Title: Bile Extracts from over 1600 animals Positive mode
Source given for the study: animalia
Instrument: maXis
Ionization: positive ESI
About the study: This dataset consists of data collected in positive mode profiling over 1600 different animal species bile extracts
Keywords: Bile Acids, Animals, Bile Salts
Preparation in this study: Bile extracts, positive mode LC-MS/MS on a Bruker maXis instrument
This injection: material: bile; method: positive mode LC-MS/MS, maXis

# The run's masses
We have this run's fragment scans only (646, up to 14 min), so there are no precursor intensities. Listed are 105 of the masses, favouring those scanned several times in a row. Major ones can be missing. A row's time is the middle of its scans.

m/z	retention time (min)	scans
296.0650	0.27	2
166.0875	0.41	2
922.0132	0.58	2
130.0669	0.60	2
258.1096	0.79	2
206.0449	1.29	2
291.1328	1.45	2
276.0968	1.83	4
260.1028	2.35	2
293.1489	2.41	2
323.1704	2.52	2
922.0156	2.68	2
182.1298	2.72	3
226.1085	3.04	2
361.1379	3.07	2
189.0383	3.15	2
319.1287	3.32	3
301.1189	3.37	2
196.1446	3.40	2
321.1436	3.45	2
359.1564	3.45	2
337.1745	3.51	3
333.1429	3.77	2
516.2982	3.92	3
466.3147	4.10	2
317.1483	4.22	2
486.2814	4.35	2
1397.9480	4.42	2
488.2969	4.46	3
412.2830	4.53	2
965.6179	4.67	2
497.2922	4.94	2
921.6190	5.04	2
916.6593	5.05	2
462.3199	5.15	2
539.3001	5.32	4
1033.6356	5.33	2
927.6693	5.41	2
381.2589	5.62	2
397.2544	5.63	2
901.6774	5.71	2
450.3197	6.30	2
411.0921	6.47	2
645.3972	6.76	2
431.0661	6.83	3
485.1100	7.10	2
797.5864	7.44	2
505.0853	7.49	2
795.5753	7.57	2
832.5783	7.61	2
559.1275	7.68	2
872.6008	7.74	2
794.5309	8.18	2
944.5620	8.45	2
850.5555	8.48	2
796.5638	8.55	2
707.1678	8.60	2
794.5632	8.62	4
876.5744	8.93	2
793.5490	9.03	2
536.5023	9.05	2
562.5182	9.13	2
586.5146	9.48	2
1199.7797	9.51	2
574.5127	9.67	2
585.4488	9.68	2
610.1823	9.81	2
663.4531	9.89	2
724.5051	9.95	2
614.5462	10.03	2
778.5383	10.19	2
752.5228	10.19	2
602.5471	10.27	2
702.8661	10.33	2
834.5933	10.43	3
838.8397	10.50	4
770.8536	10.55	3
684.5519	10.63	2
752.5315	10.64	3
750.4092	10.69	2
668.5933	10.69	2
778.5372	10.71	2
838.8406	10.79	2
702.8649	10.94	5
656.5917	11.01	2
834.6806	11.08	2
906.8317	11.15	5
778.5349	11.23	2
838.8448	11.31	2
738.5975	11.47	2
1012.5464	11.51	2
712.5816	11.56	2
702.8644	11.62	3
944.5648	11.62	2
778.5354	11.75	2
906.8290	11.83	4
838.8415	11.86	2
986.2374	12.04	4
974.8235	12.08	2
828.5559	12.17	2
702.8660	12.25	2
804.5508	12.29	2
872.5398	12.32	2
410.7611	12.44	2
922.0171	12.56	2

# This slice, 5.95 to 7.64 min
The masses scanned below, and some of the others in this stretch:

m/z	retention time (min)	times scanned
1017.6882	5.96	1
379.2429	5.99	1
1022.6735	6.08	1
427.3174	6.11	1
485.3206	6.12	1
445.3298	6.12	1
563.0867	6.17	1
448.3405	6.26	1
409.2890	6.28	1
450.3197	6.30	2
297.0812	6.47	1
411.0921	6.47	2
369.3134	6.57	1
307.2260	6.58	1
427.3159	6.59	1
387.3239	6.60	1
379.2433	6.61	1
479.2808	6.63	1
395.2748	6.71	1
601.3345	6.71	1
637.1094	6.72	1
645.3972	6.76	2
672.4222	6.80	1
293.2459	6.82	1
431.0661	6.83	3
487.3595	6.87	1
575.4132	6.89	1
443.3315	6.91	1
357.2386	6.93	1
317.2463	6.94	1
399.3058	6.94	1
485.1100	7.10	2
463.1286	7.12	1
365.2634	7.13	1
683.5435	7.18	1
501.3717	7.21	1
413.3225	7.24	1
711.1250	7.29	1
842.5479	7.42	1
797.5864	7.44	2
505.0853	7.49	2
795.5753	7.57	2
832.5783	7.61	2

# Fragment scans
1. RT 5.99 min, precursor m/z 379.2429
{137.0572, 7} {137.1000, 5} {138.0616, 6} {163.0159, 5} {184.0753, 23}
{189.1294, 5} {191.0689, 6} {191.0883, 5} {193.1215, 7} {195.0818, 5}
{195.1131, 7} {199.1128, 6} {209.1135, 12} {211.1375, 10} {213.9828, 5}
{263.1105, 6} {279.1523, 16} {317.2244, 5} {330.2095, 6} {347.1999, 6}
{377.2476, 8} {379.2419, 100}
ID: Unassigned.

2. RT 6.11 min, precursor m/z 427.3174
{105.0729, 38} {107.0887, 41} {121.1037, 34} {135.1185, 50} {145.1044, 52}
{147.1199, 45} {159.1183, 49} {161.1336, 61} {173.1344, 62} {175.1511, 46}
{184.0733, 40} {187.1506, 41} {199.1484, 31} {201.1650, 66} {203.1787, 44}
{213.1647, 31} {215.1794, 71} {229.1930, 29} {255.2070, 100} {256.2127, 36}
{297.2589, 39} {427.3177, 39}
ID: Fragments with one fitting formula: 161.1336 C12H17+, 135.1185 C10H15+.

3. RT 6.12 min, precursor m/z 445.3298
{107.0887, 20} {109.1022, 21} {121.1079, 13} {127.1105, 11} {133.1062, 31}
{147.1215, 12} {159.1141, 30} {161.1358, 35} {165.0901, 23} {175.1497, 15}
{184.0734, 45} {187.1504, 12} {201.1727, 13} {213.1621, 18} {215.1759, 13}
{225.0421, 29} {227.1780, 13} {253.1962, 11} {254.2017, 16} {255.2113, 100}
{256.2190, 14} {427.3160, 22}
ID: Fragments with one fitting formula: 109.1022 C8H13+.

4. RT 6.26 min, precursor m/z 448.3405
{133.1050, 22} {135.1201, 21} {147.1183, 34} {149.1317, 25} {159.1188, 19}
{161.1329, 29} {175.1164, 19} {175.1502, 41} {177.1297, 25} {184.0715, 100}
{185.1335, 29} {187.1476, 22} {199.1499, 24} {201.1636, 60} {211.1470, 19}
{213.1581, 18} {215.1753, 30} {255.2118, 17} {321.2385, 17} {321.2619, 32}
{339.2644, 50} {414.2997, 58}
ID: Fragments with one fitting formula: 161.1329 C12H17+.

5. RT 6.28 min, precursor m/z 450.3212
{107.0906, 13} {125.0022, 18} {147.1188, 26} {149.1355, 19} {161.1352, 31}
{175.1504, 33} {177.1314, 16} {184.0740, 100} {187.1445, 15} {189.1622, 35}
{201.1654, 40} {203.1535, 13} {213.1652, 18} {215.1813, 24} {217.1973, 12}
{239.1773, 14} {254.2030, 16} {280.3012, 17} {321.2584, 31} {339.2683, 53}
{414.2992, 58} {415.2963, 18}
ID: Losses from the precursor: 2 H2O to 414.2992.

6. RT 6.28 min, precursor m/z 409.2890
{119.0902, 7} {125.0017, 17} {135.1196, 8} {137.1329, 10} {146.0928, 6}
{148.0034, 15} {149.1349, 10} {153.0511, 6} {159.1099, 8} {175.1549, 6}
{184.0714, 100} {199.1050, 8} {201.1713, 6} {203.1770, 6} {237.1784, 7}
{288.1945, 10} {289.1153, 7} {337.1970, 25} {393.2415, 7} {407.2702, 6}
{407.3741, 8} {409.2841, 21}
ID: Fragments with one fitting formula: 137.1329 C10H17+.

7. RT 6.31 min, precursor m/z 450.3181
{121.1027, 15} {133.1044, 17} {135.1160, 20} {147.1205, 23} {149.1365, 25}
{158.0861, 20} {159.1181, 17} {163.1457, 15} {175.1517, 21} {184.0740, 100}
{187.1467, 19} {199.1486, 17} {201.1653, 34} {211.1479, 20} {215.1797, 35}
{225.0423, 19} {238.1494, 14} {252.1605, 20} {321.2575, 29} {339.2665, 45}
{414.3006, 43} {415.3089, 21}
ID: Losses from the precursor: 2 H2O to 414.3006. Fragments with one fitting formula: 159.1181 C12H15+, 121.1027 C9H13+. Formula candidates: C26H44NO5+, score 0.25. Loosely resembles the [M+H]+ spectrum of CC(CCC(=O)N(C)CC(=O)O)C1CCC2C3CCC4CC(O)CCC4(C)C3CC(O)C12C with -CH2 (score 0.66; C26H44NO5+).

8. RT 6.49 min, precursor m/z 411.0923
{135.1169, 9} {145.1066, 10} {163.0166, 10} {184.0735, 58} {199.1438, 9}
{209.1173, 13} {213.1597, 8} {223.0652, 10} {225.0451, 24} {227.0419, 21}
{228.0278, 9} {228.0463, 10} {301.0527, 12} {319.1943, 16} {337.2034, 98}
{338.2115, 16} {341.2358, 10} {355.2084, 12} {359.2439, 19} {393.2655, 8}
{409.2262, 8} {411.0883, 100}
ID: Fragments with one fitting formula: 135.1169 C10H15+.

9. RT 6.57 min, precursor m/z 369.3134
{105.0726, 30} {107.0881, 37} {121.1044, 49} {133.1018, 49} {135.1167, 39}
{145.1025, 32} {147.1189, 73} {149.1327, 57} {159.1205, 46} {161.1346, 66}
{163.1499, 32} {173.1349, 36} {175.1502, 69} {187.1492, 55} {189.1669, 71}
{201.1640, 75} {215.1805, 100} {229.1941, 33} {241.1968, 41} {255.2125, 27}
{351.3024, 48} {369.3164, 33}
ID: The ion is C26H41O+. Confidence 0.99.
Peak assignments: 369.3164 = C26H41O+ precursor; 351.3024 = C26H39+; 255.2125 = C19H27+; 241.1968 = C18H25+; 229.1941 = C17H25+; 215.1805 = C16H23+; 201.1640 = C15H21+; 187.1492 = C14H19+; 163.1499 = C12H19+; 149.1327 = C11H17+; 145.1025 = C11H13+; 135.1167 = C10H15+; 133.1018 = C10H13+

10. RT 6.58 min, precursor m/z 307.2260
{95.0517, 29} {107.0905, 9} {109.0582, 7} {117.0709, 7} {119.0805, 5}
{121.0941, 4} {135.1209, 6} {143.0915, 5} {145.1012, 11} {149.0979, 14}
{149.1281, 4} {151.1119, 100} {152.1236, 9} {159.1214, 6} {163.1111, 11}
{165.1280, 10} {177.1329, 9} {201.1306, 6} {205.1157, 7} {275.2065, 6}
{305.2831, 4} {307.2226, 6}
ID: C19H31O3+; most likely C19H30O3 as [M+H]+. No structure assigned. Confidence 0.72.
Peak assignments: 165.1280 = C11H17O+; 163.1111 = C11H15O+; 151.1119 = C10H15O+; 149.0979 = C10H13O+; 145.1012 = C11H13+; 117.0709 = C9H9+

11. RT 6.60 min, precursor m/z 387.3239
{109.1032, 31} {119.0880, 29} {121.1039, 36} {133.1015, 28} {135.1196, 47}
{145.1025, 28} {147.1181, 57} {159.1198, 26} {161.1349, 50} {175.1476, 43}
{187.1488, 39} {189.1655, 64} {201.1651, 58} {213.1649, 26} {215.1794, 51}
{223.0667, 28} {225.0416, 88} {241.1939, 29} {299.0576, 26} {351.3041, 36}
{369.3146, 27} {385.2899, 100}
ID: The ion is C26H43O2+. A better scan would help confirm this. Much of the strong signal is not assigned to this ion.

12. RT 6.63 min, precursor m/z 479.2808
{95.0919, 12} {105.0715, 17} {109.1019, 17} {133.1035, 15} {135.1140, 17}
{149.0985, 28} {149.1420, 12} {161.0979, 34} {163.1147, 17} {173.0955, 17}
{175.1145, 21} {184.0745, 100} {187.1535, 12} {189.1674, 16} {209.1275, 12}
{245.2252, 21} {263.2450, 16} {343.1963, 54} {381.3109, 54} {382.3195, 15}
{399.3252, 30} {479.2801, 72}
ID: Losses from the precursor: SO3 to 399.3252. Fragments with one fitting formula: 109.1019 C8H13+.

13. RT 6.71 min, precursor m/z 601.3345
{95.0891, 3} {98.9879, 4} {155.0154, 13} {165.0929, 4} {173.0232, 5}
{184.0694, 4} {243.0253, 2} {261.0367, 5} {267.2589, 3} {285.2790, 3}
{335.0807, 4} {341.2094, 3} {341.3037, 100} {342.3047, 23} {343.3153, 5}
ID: Likely the lipid LPI 18:0 (C27H53O12P, [M+H]+). Confidence 0.76.
Peak assignments: 341.3037 = C21H41O3+; 261.0367 = C6H14O9P+

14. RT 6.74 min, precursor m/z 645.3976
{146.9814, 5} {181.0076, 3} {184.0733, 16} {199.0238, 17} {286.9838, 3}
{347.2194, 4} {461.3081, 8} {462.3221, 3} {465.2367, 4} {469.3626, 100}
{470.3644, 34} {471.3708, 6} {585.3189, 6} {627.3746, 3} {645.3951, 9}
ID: C35H58NaO9+; most likely C35H58O9 as [M+Na]+. No structure assigned. Confidence 0.93.
Peak assignments: 645.3951 = C35H58NaO9+ precursor; 469.3626 = C29H50NaO3+; 199.0238 = C8H7O6+

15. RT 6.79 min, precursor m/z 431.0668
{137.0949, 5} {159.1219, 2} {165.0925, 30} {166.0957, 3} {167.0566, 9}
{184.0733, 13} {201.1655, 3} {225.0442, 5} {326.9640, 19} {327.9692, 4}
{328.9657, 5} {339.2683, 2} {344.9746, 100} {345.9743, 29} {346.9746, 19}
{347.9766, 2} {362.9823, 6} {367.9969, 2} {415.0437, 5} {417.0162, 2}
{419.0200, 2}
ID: Likely inorganic or metal-containing ion. Confidence 0.80.

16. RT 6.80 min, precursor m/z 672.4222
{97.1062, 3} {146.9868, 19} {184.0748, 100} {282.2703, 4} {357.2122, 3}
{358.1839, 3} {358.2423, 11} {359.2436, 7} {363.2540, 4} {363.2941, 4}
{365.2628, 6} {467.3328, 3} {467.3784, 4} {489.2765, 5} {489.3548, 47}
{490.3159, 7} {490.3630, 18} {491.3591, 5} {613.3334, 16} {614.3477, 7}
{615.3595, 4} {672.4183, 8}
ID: Tentative composition C35H63NO9P+.
Peak assignments: 672.4183 = C35H63NO9P+ precursor; 614.3477 = C31H53NO9P+; 489.3548 = C30H49O5+; 359.2436 = C19H35O6+

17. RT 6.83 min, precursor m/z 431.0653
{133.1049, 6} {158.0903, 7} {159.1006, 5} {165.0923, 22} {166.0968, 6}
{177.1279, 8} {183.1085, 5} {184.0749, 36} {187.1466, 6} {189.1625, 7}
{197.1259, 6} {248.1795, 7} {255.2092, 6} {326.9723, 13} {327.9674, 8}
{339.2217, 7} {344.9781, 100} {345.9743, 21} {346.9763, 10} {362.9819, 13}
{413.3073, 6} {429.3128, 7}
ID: Likely inorganic or metal-containing ion. A better scan would help confirm this. Confidence 0.77.

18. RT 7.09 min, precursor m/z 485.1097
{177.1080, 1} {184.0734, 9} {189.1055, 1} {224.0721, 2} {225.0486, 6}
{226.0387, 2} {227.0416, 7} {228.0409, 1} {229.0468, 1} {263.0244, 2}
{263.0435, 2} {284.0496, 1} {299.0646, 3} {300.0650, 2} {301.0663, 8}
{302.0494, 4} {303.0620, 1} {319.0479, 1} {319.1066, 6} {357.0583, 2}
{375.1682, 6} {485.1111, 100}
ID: Formula candidates: C21H27O9P2+, score 0.09.

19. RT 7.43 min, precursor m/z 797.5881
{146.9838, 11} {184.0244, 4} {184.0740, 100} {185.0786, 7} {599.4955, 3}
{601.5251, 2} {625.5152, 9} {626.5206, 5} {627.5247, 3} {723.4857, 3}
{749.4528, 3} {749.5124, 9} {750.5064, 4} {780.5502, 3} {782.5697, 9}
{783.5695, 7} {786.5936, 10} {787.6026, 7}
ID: Tentative composition C45H83NO8P+.

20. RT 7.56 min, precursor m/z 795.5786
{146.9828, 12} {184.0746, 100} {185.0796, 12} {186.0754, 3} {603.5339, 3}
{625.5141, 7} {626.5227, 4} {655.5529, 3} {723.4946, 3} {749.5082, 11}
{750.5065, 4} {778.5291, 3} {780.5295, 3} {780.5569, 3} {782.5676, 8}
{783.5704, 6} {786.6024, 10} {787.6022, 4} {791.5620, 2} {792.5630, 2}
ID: Tentative composition C45H81NO8P+.

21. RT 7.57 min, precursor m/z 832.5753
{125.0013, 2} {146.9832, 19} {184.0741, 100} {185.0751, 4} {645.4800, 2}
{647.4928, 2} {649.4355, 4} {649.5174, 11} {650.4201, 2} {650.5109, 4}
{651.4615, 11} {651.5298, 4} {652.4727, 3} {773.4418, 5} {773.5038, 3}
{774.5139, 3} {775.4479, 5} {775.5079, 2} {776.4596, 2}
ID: C48H83NO8P+; most likely C48H82NO8P as [M+H]+. No structure assigned. Confidence 0.92.
Peak assignments: 184.0741 = C5H15NO4P+; 146.9832 = C4H4O4P+

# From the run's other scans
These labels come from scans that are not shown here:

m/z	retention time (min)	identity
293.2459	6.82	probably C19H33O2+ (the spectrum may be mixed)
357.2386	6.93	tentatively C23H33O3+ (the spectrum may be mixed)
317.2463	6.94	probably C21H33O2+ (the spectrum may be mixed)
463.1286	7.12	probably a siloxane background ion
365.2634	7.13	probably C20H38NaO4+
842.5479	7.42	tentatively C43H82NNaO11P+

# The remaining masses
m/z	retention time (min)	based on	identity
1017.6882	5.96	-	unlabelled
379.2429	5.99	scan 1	unlabelled
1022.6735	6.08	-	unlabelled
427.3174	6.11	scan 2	unlabelled
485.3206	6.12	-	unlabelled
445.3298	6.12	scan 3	unlabelled
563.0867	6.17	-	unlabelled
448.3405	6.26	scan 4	unlabelled
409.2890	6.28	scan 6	unlabelled
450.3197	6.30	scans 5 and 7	unlabelled
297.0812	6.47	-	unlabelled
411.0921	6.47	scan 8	unlabelled
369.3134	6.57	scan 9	C26H41O+
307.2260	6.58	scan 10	probably C19H30O3 [M+H]+
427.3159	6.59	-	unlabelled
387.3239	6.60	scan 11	probably C26H43O2+ (the spectrum may be mixed)
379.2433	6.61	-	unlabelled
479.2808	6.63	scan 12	unlabelled
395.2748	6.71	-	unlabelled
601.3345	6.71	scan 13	likely LPI 18:0, C27H53O12P [M+H]+
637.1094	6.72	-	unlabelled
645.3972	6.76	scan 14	probably C35H58O9 [M+Na]+
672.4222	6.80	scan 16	tentatively C35H63NO9P+
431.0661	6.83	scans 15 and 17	probably an inorganic or metal-containing ion
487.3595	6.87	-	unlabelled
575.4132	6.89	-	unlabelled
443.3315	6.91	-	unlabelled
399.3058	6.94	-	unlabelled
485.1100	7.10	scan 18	unlabelled
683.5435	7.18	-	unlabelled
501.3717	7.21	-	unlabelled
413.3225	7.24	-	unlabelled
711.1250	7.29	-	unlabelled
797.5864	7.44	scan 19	perhaps an isotope peak of C45H83NO8P+
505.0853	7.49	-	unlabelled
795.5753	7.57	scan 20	perhaps an isotope peak of C45H81NO8P+
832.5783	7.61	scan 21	probably C48H82NO8P [M+H]+